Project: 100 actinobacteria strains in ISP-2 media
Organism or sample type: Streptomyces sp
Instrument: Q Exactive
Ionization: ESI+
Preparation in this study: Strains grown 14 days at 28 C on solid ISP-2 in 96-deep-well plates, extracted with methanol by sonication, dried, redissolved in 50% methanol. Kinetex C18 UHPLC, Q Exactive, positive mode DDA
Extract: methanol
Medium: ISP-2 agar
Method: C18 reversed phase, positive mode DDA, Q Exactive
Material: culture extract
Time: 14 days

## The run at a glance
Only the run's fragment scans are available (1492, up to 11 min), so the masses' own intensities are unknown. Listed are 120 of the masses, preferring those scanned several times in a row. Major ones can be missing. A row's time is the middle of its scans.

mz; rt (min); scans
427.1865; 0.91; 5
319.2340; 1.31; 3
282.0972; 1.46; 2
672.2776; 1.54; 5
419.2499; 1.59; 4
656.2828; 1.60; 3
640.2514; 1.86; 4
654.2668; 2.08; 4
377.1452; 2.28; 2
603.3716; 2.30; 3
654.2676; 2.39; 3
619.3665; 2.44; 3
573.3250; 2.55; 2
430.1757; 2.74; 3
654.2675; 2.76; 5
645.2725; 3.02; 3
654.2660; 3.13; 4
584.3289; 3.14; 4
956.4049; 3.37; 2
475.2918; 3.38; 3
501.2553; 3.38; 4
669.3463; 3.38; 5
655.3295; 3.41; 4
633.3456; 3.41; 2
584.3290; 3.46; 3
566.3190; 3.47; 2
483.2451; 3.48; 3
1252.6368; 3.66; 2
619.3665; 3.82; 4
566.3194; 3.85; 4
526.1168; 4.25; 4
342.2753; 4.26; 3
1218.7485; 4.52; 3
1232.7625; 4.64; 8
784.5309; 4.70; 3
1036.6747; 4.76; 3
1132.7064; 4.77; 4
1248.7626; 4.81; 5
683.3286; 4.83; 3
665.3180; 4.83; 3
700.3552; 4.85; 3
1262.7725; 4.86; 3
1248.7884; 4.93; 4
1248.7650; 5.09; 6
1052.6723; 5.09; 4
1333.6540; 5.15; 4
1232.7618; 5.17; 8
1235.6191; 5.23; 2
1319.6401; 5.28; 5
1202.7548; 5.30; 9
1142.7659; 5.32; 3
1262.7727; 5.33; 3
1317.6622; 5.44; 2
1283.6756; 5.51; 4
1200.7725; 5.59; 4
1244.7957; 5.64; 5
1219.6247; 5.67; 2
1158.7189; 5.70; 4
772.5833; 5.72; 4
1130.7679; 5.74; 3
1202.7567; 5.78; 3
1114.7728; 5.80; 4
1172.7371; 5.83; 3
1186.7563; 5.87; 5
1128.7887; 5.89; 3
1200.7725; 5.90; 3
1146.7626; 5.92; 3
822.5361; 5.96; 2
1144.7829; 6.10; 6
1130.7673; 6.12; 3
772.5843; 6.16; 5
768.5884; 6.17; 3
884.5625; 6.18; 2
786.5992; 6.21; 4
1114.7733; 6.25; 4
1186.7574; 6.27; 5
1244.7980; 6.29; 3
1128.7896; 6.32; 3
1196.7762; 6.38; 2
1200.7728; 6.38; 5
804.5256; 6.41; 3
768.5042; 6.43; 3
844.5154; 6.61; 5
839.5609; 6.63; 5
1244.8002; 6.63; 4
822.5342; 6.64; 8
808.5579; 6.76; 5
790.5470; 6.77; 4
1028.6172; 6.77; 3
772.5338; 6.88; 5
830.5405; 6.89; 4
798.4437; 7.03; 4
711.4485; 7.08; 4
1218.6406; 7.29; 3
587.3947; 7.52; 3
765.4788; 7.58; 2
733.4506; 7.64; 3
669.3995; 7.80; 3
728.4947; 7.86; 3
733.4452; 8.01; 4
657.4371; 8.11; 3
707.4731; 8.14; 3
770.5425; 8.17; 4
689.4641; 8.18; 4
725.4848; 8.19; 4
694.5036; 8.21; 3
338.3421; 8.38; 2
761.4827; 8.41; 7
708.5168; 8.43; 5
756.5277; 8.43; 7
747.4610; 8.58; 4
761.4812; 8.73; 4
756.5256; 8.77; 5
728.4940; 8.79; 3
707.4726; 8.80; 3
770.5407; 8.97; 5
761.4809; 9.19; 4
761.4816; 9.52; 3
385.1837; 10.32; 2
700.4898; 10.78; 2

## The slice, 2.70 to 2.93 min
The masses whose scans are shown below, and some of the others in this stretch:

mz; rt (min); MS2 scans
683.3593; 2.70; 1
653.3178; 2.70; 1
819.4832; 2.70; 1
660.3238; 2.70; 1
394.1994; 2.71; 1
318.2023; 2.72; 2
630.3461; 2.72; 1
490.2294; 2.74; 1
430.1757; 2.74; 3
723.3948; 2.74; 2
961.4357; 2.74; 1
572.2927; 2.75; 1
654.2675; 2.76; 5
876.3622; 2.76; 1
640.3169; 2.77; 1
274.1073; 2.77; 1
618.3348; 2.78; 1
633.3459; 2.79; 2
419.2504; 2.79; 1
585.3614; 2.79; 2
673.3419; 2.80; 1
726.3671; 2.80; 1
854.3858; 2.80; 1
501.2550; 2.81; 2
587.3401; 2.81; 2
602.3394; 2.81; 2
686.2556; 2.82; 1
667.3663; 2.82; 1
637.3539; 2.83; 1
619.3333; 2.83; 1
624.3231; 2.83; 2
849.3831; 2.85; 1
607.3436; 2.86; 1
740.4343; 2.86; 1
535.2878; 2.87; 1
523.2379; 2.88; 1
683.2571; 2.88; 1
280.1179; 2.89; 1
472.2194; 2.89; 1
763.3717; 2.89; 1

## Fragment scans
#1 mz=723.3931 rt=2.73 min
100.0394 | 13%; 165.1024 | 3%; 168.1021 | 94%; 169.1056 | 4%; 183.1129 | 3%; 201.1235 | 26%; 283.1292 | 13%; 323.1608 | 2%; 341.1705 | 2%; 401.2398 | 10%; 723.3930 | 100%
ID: Fragments with one fitting formula: 168.1021 C9H14NO2+, 100.0394 C4H6NO2+.

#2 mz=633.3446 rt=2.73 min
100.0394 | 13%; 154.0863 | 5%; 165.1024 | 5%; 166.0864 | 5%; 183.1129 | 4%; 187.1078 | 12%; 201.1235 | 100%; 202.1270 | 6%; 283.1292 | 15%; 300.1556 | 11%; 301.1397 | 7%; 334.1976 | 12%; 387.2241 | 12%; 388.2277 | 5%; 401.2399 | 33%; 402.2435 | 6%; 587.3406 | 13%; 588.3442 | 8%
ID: Likely formula C27H48N6O11 ([M+H]+, ion C27H49N6O11+).
Peak assignments: 587.3406 C26H47N6O9+ (CH2O2 lost); 401.2399 C18H33N4O6+; 387.2241 C17H31N4O6+; 334.1976 C14H28N3O6+; 301.1397 C13H21N2O6+; 300.1556 C13H22N3O5+; 283.1292 C13H19N2O5+; 201.1235 C9H17N2O3+; 187.1078 C8H15N2O3+; 183.1129 C9H15N2O2+; 166.0864 C9H12NO2+; 165.1024 C9H13N2O+; 154.0863 C8H12NO2+; 100.0394 C4H6NO2+

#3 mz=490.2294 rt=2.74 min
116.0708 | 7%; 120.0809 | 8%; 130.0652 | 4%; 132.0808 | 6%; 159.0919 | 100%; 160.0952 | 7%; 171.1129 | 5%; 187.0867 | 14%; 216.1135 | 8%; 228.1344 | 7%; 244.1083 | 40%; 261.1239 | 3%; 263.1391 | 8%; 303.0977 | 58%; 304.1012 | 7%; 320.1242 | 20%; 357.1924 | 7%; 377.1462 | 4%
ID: Likely formula C23H31N5O7 ([M+H]+, ion C23H32N5O7+).
Peak assignments: 377.1462 C17H21N4O6+; 357.1924 C19H25N4O3+; 320.1242 C15H18N3O5+; 303.0977 C15H15N2O5+; 263.1391 C14H19N2O3+; 244.1083 C13H14N3O2+; 228.1344 C10H18N3O3+; 216.1135 C12H14N3O+; 187.0867 C11H11N2O+; 171.1129 C8H15N2O2+; 159.0919 C10H11N2+; 132.0808 C9H10N+; 130.0652 C9H8N+; 120.0809 C8H10N+; 116.0708 C5H10NO2+

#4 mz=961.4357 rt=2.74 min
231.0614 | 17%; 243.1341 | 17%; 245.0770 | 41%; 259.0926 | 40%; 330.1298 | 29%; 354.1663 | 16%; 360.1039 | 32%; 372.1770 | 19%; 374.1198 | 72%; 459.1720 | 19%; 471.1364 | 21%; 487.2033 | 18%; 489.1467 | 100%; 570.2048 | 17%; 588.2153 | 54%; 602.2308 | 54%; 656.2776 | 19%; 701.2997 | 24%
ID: Tentative composition C40H65N8O19+.
Peak assignments: 374.1198 C14H20N3O9+; 360.1039 C13H18N3O9+; 354.1663 C16H24N3O6+; 330.1298 C13H20N3O7+; 259.0926 C10H15N2O6+; 245.0770 C9H13N2O6+; 243.1341 C11H19N2O4+; 231.0614 C8H11N2O6+

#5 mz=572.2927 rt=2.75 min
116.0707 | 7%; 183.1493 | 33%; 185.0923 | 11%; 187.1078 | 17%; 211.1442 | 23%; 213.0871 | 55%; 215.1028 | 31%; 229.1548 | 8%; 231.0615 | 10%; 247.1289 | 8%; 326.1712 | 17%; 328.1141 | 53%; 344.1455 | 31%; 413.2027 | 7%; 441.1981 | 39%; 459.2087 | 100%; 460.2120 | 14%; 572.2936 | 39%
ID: Likely formula C25H41N5O10 ([M+H]+, ion C25H42N5O10+).
Ranked candidates for C25H41N5O10 [M+H]+: CCC(C)C(N)C(=O)NC(CC(=O)O)C(=O)NC(CC(=O)O)C(=O)N1CCCC1C(=O)NC(C(=O)O)C(C)CC (in silico): 0.11; other: 0.89
Peak assignments: 572.2936 C25H42N5O10+ (precursor); 459.2087 C19H31N4O9+; 441.1981 C19H29N4O8+; 413.2027 C18H29N4O7+; 344.1455 C14H22N3O7+; 328.1141 C13H18N3O7+; 326.1712 C15H24N3O5+; 247.1289 C10H19N2O5+; 231.0615 C8H11N2O6+; 229.1548 C11H21N2O3+; 215.1028 C9H15N2O4+; 213.0871 C9H13N2O4+; 211.1442 C11H19N2O2+; 187.1078 C8H15N2O3+; 185.0923 C8H13N2O3+; 183.1493 C10H19N2O+; 116.0707 C5H10NO2+

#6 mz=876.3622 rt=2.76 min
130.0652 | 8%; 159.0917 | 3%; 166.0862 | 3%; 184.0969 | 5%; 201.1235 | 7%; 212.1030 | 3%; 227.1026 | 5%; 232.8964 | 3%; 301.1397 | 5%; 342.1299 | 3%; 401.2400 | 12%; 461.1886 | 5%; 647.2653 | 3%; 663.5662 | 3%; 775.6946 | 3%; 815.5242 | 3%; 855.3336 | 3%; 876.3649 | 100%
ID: Fragments with one fitting formula: 159.0917 C10H11N2+, 130.0652 C9H8N+.

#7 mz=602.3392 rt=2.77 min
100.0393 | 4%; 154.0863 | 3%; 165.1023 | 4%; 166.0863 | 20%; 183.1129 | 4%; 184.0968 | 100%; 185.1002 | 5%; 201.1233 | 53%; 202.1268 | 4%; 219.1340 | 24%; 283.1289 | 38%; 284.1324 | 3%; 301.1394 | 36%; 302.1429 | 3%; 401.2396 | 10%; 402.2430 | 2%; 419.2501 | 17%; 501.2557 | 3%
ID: Tentatively O=C1CCC(=O)N(O)CCCCCNC(=O)CCC(=O)N(O)CCCCCOC(=O)CCC(=O)N(O)CCCCCN1 or a related isomer (C27H47N5O10, [M+H]+).
Ranked candidates for C27H47N5O10 [M+H]+: O=C1CCC(=O)N(O)CCCCCNC(=O)CCC(=O)N(O)CCCCCOC(=O)CCC(=O)N(O)CCCCCN1: 0.28; other: 0.72
Peak assignments: 419.2501 C18H35N4O7+; 301.1394 C13H21N2O6+; 283.1289 C13H19N2O5+; 219.1340 C9H19N2O4+; 201.1233 C9H17N2O3+; 184.0968 C9H14NO3+; 166.0863 C9H12NO2+

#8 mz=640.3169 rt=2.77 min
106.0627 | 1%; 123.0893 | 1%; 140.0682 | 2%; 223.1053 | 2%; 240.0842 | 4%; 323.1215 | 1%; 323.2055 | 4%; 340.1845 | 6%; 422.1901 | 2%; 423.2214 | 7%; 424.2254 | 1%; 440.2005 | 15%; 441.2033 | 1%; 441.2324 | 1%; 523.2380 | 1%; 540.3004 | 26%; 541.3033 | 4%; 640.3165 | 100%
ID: Likely formula C27H47N5O11 ([M+Na]+, ion C27H47N5NaO11+).
Peak assignments: 640.3165 C27H47N5NaO11+ (precursor); 540.3004 C23H43N5NaO8+; 440.2005 C18H31N3NaO8+; 422.1901 C18H29N3NaO7+; 340.1845 C14H27N3NaO5+; 323.2055 C14H28N4NaO3+; 240.0842 C9H15NNaO5+; 223.1053 C9H16N2NaO3+; 140.0682 C5H11NNaO2+; 106.0627 C5H9NNa+

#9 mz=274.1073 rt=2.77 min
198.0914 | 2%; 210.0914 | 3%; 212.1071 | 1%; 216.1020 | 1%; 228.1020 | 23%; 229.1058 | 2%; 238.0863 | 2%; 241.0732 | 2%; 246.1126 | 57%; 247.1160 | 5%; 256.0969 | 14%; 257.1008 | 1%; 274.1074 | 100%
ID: Composition C15H16NO4+; not identified further.
Peak assignments: 274.1074 C15H16NO4+ (precursor); 256.0969 C15H14NO3+ (H2O lost); 246.1126 C14H16NO3+ (CO lost); 228.1020 C14H14NO2+ (CH2O2 lost); 210.0914 C14H12NO+ (CH2O2 + H2O lost); 198.0914 C13H12NO+ (C2H4O3 lost)

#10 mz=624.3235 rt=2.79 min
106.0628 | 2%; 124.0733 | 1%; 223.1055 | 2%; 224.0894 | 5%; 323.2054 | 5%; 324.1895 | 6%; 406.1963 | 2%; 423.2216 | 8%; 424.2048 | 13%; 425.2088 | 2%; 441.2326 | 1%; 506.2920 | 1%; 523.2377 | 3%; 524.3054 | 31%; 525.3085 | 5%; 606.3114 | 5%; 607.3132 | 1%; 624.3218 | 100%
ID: Elutes with scan 7, and the two masses fit one molecule, C27H47N5O10, as [M+H]+ there and [M+Na]+ here. The ion is then C27H47N5NaO10+.
Ranked candidates for C27H47N5O10 [M+Na]+: O=C1CCC(=O)N(O)CCCCCNC(=O)CCC(=O)N(O)CCCCCOC(=O)CCC(=O)N(O)CCCCCN1: 0.46; other: 0.54
Peak assignments: 624.3218 C27H47N5NaO10+ (precursor); 606.3114 C27H45N5NaO9+ (H2O lost); 524.3054 C23H43N5NaO7+; 523.2377 C22H36N4NaO9+; 324.1895 C14H27N3NaO4+; 323.2054 C14H28N4NaO3+; 224.0894 C9H15NNaO4+; 223.1055 C9H16N2NaO3+; 106.0628 C5H9NNa+

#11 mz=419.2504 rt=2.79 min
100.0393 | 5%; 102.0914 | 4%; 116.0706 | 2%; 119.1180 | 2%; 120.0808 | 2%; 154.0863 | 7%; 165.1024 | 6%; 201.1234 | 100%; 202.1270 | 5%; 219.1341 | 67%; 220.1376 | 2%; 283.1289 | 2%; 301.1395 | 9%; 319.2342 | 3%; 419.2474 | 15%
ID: Tentatively bisucaberin B, NCCCCCN(O)C(=O)CCC(=O)NCCCCCN(O)C(=O)CCC(=O)O or a related isomer (C18H34N4O7, [M+H]+). Likely class: Fatty Acyls.
Ranked candidates for C18H34N4O7 [M+H]+: bisucaberin B, NCCCCCN(O)C(=O)CCC(=O)NCCCCCN(O)C(=O)CCC(=O)O: 0.31; other: 0.69
Peak assignments: 419.2474 C18H35N4O7+ (precursor); 301.1395 C13H21N2O6+; 219.1341 C9H19N2O4+; 201.1234 C9H17N2O3+; 165.1024 C9H13N2O+; 154.0863 C8H12NO2+; 102.0914 C5H12NO+; 100.0393 C4H6NO2+

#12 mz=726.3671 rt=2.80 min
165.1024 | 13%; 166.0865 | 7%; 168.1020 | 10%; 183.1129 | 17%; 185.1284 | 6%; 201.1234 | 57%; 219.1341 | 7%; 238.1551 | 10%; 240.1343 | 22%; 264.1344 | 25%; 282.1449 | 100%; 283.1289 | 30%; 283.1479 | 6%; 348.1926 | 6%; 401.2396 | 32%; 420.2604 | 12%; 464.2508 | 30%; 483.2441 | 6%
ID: Fragments with one fitting formula: 168.1020 C9H14NO2+, 166.0865 C9H12NO2+, 165.1024 C9H13N2O+.

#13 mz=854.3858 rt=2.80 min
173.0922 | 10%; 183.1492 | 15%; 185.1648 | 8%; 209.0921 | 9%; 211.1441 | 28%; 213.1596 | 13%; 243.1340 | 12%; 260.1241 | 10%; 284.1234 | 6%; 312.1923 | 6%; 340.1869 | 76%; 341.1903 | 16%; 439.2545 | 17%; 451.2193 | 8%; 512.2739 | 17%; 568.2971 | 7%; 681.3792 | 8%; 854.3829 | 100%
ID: Fragments with one fitting formula: 173.0922 C7H13N2O3+.

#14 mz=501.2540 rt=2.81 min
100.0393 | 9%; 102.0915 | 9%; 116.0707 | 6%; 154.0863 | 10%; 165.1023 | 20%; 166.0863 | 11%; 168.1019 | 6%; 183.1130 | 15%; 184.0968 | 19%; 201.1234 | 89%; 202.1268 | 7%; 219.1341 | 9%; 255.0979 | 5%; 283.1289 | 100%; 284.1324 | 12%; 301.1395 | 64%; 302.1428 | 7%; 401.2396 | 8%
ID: Likely formula C22H36N4O9 ([M+H]+, ion C22H37N4O9+).
Ranked candidates for C22H36N4O9 [M+H]+: O=C1CCC(=O)OC(=O)CCC(=O)N(O)CCCCCNC(=O)CCC(=O)N(O)CCCCCN1 (in silico): 0.17; other: 0.83
Peak assignments: 401.2396 C18H33N4O6+; 301.1395 C13H21N2O6+; 283.1289 C13H19N2O5+; 255.0979 C11H15N2O5+; 219.1341 C9H19N2O4+; 201.1234 C9H17N2O3+; 184.0968 C9H14NO3+; 183.1130 C9H15N2O2+; 168.1019 C9H14NO2+; 166.0863 C9H12NO2+; 165.1023 C9H13N2O+; 154.0863 C8H12NO2+; 116.0707 C5H10NO2+; 102.0915 C5H12NO+; 100.0393 C4H6NO2+

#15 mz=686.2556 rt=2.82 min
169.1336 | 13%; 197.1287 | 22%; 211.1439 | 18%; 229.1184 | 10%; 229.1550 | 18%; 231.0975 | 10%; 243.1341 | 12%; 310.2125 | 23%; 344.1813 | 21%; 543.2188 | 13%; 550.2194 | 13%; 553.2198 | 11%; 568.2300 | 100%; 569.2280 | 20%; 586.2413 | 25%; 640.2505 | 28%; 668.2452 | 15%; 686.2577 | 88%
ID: Neutral losses: H2O to 668.2452, CH2O2 to 640.2505. Fragments with one fitting formula: 169.1336 C9H17N2O+. Tentative formulas, best first: C33H40N3O13+ 0.38.

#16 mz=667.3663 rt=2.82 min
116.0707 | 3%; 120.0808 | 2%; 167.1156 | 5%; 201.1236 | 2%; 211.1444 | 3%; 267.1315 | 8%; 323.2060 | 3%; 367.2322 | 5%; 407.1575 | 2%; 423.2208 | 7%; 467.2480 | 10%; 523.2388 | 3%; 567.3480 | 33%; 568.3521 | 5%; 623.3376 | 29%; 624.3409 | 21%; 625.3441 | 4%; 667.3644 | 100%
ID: Likely formula C29H52N6O10 ([M+Na]+, ion C29H52N6NaO10+). A better scan would help confirm this.
Peak assignments: 667.3644 C29H52N6NaO10+ (precursor); 623.3376 C27H48N6NaO9+ (C2H4O lost); 567.3480 C25H48N6NaO7+; 523.2388 C22H36N4NaO9+; 467.2480 C20H36N4NaO7+; 267.1315 C11H20N2NaO4+; 211.1444 C11H19N2O2+; 201.1236 C9H17N2O3+; 167.1156 C7H16N2NaO+; 120.0808 C8H10N+; 116.0707 C5H10NO2+

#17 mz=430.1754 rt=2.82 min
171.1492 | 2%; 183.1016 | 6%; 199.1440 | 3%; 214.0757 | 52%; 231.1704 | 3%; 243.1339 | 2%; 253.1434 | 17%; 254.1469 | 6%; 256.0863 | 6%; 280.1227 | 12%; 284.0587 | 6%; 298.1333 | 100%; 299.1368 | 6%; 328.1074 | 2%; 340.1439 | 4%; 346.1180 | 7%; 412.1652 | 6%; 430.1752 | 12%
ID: Neutral losses: C5H8O4 to 298.1333.

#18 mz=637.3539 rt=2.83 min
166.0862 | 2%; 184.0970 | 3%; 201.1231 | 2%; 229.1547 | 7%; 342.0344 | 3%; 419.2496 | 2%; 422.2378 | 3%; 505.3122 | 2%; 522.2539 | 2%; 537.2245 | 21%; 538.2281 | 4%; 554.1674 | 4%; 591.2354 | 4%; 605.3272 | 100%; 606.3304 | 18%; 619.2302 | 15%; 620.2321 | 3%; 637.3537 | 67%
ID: Tentative composition C28H50N6NaO9+. Another ion of the same compound would help confirm this.
Peak assignments: 637.3537 C28H50N6NaO9+ (precursor); 605.3272 C27H46N6NaO8+ (CH4O lost); 229.1547 C11H21N2O3+

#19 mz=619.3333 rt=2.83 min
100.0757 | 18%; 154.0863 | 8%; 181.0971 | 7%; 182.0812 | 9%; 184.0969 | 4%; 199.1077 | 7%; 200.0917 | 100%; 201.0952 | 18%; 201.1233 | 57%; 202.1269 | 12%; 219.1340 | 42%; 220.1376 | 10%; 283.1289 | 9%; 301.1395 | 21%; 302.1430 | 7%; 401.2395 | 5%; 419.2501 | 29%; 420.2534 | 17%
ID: Fragments with one fitting formula: 154.0863 C8H12NO2+, 100.0757 C5H10NO+.

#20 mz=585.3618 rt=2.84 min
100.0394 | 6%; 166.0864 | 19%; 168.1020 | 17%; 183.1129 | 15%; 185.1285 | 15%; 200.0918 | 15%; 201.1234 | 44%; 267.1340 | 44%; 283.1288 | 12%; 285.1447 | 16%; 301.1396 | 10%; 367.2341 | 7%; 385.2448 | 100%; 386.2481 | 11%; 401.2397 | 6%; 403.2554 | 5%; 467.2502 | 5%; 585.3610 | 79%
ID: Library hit: dehydroxynocardamine; C27H48N6O8; [M+H]+; C1CCNC(=O)CCC(=O)N(O)CCCCCNC(=O)CCC(=O)NCCCCCNC(=O)CCC(=O)N(O)CC1.
Peak assignments: 585.3610 C27H49N6O8+ (precursor); 467.2502 C22H35N4O7+; 403.2554 C18H35N4O6+; 401.2397 C18H33N4O6+; 385.2448 C18H33N4O5+; 367.2341 C18H31N4O4+; 301.1396 C13H21N2O6+; 285.1447 C13H21N2O5+; 283.1288 C13H19N2O5+; 267.1340 C13H19N2O4+; 201.1234 C9H17N2O3+; 185.1285 C9H17N2O2+; 183.1129 C9H15N2O2+; 168.1020 C9H14NO2+; 166.0864 C9H12NO2+; 100.0394 C4H6NO2+

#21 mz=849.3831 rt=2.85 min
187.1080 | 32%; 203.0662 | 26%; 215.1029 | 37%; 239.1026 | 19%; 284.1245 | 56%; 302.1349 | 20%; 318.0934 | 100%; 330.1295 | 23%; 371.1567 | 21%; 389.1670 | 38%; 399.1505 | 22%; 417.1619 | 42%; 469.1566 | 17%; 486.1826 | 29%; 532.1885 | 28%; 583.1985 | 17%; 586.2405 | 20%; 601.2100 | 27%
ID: No confident match or formula.

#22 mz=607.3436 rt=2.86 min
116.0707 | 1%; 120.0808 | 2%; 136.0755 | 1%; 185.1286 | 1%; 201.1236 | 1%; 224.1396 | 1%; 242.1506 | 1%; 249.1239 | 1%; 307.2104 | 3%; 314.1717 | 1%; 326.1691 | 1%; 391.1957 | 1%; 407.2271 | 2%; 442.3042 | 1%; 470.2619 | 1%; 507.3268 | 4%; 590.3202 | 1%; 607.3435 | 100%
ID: Elutes with scan 20, and the two masses fit one molecule, C27H48N6O8, as [M+H]+ there and [M+Na]+ here. [M+Na]+ of C27H48N6O8; best candidate, uncertain: dehydroxynocardamine, O=C1CCC(O)=NCCCCCN=C(O)CCC(O)=NCCCCCN(O)C(=O)CCC(O)=NCCCCCN1O. Likely class: Macrolactams. Another ion of the same compound would help confirm this.
Peak assignments: 607.3435 C27H48N6NaO8+ (precursor); 507.3268 C23H44N6NaO5+; 442.3042 C24H41N3NaO3+; 407.2271 C18H32N4NaO5+; 391.1957 C17H28N4NaO5+; 326.1691 C13H25N3NaO5+; 314.1717 C14H24N3O5+; 307.2104 C14H28N4NaO2+; 249.1239 C13H17N2O3+; 242.1506 C11H20N3O3+; 224.1396 C11H18N3O2+; 201.1236 C9H17N2O3+; 185.1286 C9H17N2O2+; 136.0755 C8H10NO+; 120.0808 C8H10N+; 116.0707 C5H10NO2+

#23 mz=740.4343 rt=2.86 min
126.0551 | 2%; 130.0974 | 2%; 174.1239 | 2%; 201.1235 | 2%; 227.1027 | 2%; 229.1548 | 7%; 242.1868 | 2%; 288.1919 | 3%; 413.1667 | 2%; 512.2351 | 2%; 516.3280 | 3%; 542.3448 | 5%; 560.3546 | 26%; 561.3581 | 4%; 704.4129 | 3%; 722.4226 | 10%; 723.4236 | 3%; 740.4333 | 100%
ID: Neutral losses: H2O to 722.4226, 2 H2O to 704.4129. Fragments with one fitting formula: 174.1239 C7H16N3O2+, 130.0974 C5H12N3O+, 126.0551 C6H8NO2+. Tentative formulas, best first: C38H58N7O8+ 0.11.

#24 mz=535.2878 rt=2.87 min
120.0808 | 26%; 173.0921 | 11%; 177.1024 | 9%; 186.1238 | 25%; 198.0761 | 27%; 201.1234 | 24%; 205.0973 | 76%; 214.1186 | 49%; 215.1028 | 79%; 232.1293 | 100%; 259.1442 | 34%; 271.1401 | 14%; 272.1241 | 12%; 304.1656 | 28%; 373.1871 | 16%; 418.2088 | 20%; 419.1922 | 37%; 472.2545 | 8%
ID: Likely formula C25H38N6O7 ([M+H]+, ion C25H39N6O7+).
Peak assignments: 472.2545 C24H34N5O5+ (CH5NO2 lost); 419.1922 C20H27N4O6+; 418.2088 C20H28N5O5+; 373.1871 C19H25N4O4+; 304.1656 C16H22N3O3+; 272.1241 C11H18N3O5+; 271.1401 C11H19N4O4+; 259.1442 C15H19N2O2+; 232.1293 C9H18N3O4+; 215.1028 C9H15N2O4+; 214.1186 C9H16N3O3+; 205.0973 C11H13N2O2+; 201.1234 C9H17N2O3+; 198.0761 C9H12NO4+; 186.1238 C8H16N3O2+; 177.1024 C10H13N2O+; 173.0921 C7H13N2O3+; 120.0808 C8H10N+

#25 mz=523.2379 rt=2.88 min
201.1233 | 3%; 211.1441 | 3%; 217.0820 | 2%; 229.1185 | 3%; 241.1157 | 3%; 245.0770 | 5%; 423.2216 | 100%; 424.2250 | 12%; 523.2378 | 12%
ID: Appears at about the same time as scan 14, and together they fit one molecule, C22H36N4O9, as [M+H]+ there and [M+Na]+ here. That would make the ion C22H36N4NaO9+.
Peak assignments: 523.2378 C22H36N4NaO9+ (precursor); 423.2216 C18H32N4NaO6+; 245.0770 C9H13N2O6+

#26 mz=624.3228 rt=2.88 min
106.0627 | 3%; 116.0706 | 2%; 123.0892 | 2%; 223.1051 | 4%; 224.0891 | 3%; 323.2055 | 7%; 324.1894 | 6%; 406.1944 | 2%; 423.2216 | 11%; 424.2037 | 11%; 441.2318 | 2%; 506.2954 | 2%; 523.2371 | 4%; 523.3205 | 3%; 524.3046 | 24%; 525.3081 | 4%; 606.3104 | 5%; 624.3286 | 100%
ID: Appears at about the same time as scan 7, and together they fit one molecule, C27H47N5O10, as [M+H]+ there and [M+Na]+ here. Going by this scan only: Fragments with one fitting formula: 116.0706 C5H10NO2+.

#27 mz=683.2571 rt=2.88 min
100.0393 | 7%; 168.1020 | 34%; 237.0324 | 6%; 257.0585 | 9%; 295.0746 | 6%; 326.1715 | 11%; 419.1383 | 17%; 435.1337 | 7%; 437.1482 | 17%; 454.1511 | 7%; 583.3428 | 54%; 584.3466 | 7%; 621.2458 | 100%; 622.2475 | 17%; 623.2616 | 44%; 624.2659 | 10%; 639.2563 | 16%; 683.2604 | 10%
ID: Fragments with one fitting formula: 168.1020 C9H14NO2+, 100.0393 C4H6NO2+.

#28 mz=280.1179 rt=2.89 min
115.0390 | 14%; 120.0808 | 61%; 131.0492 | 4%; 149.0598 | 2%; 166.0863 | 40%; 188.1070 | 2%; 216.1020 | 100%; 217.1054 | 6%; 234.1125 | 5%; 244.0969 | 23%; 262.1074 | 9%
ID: Likely formula C14H17NO5 ([M+H]+, ion C14H18NO5+). Likely class: Carboxylic acids and derivatives.
Ranked candidates for C14H17NO5 [M+H]+: 5-[[(1S)-1-carboxy-2-phenylethyl]amino]-5-oxopentanoic acid, O=C(O)CCCC(=O)NC(Cc1ccccc1)C(=O)O: 0.14; CC(CC(=O)NC(Cc1ccccc1)C(=O)O)C(=O)O (in silico): 0.04; CC(CC(=O)O)C(=O)NC(Cc1ccccc1)C(=O)O (in silico): 0.04; other: 0.78
Peak assignments: 262.1074 C14H16NO4+ (H2O lost); 244.0969 C14H14NO3+ (2 H2O lost); 234.1125 C13H16NO3+ (CH2O2 lost); 216.1020 C13H14NO2+ (CH2O2 + H2O lost); 166.0863 C9H12NO2+; 131.0492 C9H7O+; 120.0808 C8H10N+; 115.0390 C5H7O3+

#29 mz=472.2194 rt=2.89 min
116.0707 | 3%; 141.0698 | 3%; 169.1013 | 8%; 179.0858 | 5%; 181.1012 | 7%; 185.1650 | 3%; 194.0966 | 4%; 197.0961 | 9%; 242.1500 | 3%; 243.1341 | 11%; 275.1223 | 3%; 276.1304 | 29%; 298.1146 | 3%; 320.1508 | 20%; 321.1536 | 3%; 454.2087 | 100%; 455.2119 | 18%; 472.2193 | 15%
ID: Likely formula C23H29N5O6 ([M+H]+, ion C23H30N5O6+).
Ranked candidates for C23H29N5O6 [M+H]+: COc1cccc(-c2nnnn2C2COC3C(NC(=O)CC4(CC(=O)O)CCCC4)COC32)c1: 0.15; other: 0.85
Peak assignments: 472.2193 C23H30N5O6+ (precursor); 454.2087 C23H28N5O5+ (H2O lost); 320.1508 C18H18N5O+; 276.1304 C9H18N5O5+; 243.1341 C11H19N2O4+; 197.0961 C14H13O+; 181.1012 C14H13+; 179.0858 C14H11+; 169.1013 C13H13+

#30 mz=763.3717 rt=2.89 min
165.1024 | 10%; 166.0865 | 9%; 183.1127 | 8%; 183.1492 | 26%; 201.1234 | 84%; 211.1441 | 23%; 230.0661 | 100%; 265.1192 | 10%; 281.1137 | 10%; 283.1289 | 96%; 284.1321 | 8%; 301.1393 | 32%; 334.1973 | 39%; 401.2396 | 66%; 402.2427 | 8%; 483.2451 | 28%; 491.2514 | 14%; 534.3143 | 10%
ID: Fragments with one fitting formula: 166.0865 C9H12NO2+, 165.1024 C9H13N2O+.

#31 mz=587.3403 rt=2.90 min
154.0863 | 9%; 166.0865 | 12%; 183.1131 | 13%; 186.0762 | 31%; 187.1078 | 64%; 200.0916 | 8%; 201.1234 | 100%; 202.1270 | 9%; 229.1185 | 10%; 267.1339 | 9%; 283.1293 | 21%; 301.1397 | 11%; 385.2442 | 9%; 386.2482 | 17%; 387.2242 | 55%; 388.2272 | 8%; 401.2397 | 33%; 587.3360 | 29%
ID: C26H46N6O9, [M+H]+: desmethylenylnocardamine or an isomer (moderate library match). O=C1CCC(=O)N(O)CCCCCNC(=O)CCC(=O)N(O)CCCCNC(=O)CCC(=O)N(O)CCCCCN1.
Peak assignments: 587.3360 C26H47N6O9+ (precursor); 401.2397 C18H33N4O6+; 387.2242 C17H31N4O6+; 301.1397 C13H21N2O6+; 283.1293 C13H19N2O5+; 201.1234 C9H17N2O3+; 187.1078 C8H15N2O3+; 183.1131 C9H15N2O2+; 166.0865 C9H12NO2+; 154.0863 C8H12NO2+

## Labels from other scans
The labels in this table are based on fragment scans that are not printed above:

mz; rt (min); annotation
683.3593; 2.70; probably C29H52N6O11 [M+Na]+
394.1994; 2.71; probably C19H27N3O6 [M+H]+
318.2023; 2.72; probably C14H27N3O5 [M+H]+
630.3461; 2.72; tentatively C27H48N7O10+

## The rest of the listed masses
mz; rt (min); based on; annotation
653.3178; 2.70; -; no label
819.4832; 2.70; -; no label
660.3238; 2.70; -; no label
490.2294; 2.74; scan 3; probably C23H31N5O7 [M+H]+
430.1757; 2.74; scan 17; no label
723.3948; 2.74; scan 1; no label
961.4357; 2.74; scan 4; tentatively C40H65N8O19+
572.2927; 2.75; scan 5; probably C25H41N5O10 [M+H]+
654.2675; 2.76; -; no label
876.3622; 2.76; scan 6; no label
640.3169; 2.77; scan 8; probably C27H47N5O11 [M+Na]+
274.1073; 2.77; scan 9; C15H16NO4+
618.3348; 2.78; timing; probably [M+H]+ of the molecule that gives 640.3169 (C27H47N5O11)
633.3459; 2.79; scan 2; probably C27H48N6O11 [M+H]+
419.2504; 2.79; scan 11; tentatively bisucaberin B or an isomer, C18H34N4O7 [M+H]+
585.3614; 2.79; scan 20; putatively dehydroxynocardamine, C27H48N6O8 [M+H]+
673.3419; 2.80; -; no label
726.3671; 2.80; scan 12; no label
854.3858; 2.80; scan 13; no label
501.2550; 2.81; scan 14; probably C22H36N4O9 [M+H]+
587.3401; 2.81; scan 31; tentatively desmethylenylnocardamine or an isomer, C26H46N6O9 [M+H]+
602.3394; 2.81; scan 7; tentatively O=C1CCC(=O)N(O)CCCCCNC(=O)CCC(=O)N(O)CCCCCOC(=O)CCC(=O)N(O)CCCCCN1 or an isomer, C27H47N5O10 [M+H]+
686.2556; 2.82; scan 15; no label
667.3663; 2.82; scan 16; probably C29H52N6O10 [M+Na]+
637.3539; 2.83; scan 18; tentatively C28H50N6NaO9+
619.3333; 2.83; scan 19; no label
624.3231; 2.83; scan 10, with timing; probably [M+Na]+ of the molecule that gives 602.3394 (C27H47N5O10)
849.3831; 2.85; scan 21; no label
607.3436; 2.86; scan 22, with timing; probably [M+Na]+ of the molecule that gives 585.3614 (putatively dehydroxynocardamine)
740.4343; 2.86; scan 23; no label
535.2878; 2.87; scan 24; probably C25H38N6O7 [M+H]+
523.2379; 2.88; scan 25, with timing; probably [M+Na]+ of the molecule that gives 501.2550 (C22H36N4O9)
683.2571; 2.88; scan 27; no label
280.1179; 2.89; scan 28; probably C14H17NO5 [M+H]+
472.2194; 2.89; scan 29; probably C23H29N5O6 [M+H]+
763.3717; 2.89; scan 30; no label

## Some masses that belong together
- At 2.77 min, 2 masses probably come from one molecule, C27H47N5O11: 640.3169 [M+Na]+ and 618.3348 [M+H]+.
- At 2.79 min, 2 masses probably come from one molecule, putatively dehydroxynocardamine (C27H48N6O8): 585.3614 [M+H]+ and 607.3436 [M+Na]+.
- At 2.81 min, 2 masses probably come from one molecule, C22H36N4O9: 501.2550 [M+H]+ and 523.2379 [M+Na]+.
- At 2.81 min, 2 masses probably come from one molecule, tentatively O=C1CCC(=O)N(O)CCCCCNC(=O)CCC(=O)N(O)CCCCCOC(=O)CCC(=O)N(O)CCCCCN1 or an isomer (C27H47N5O10): 602.3394 [M+H]+ and 624.3231 [M+Na]+.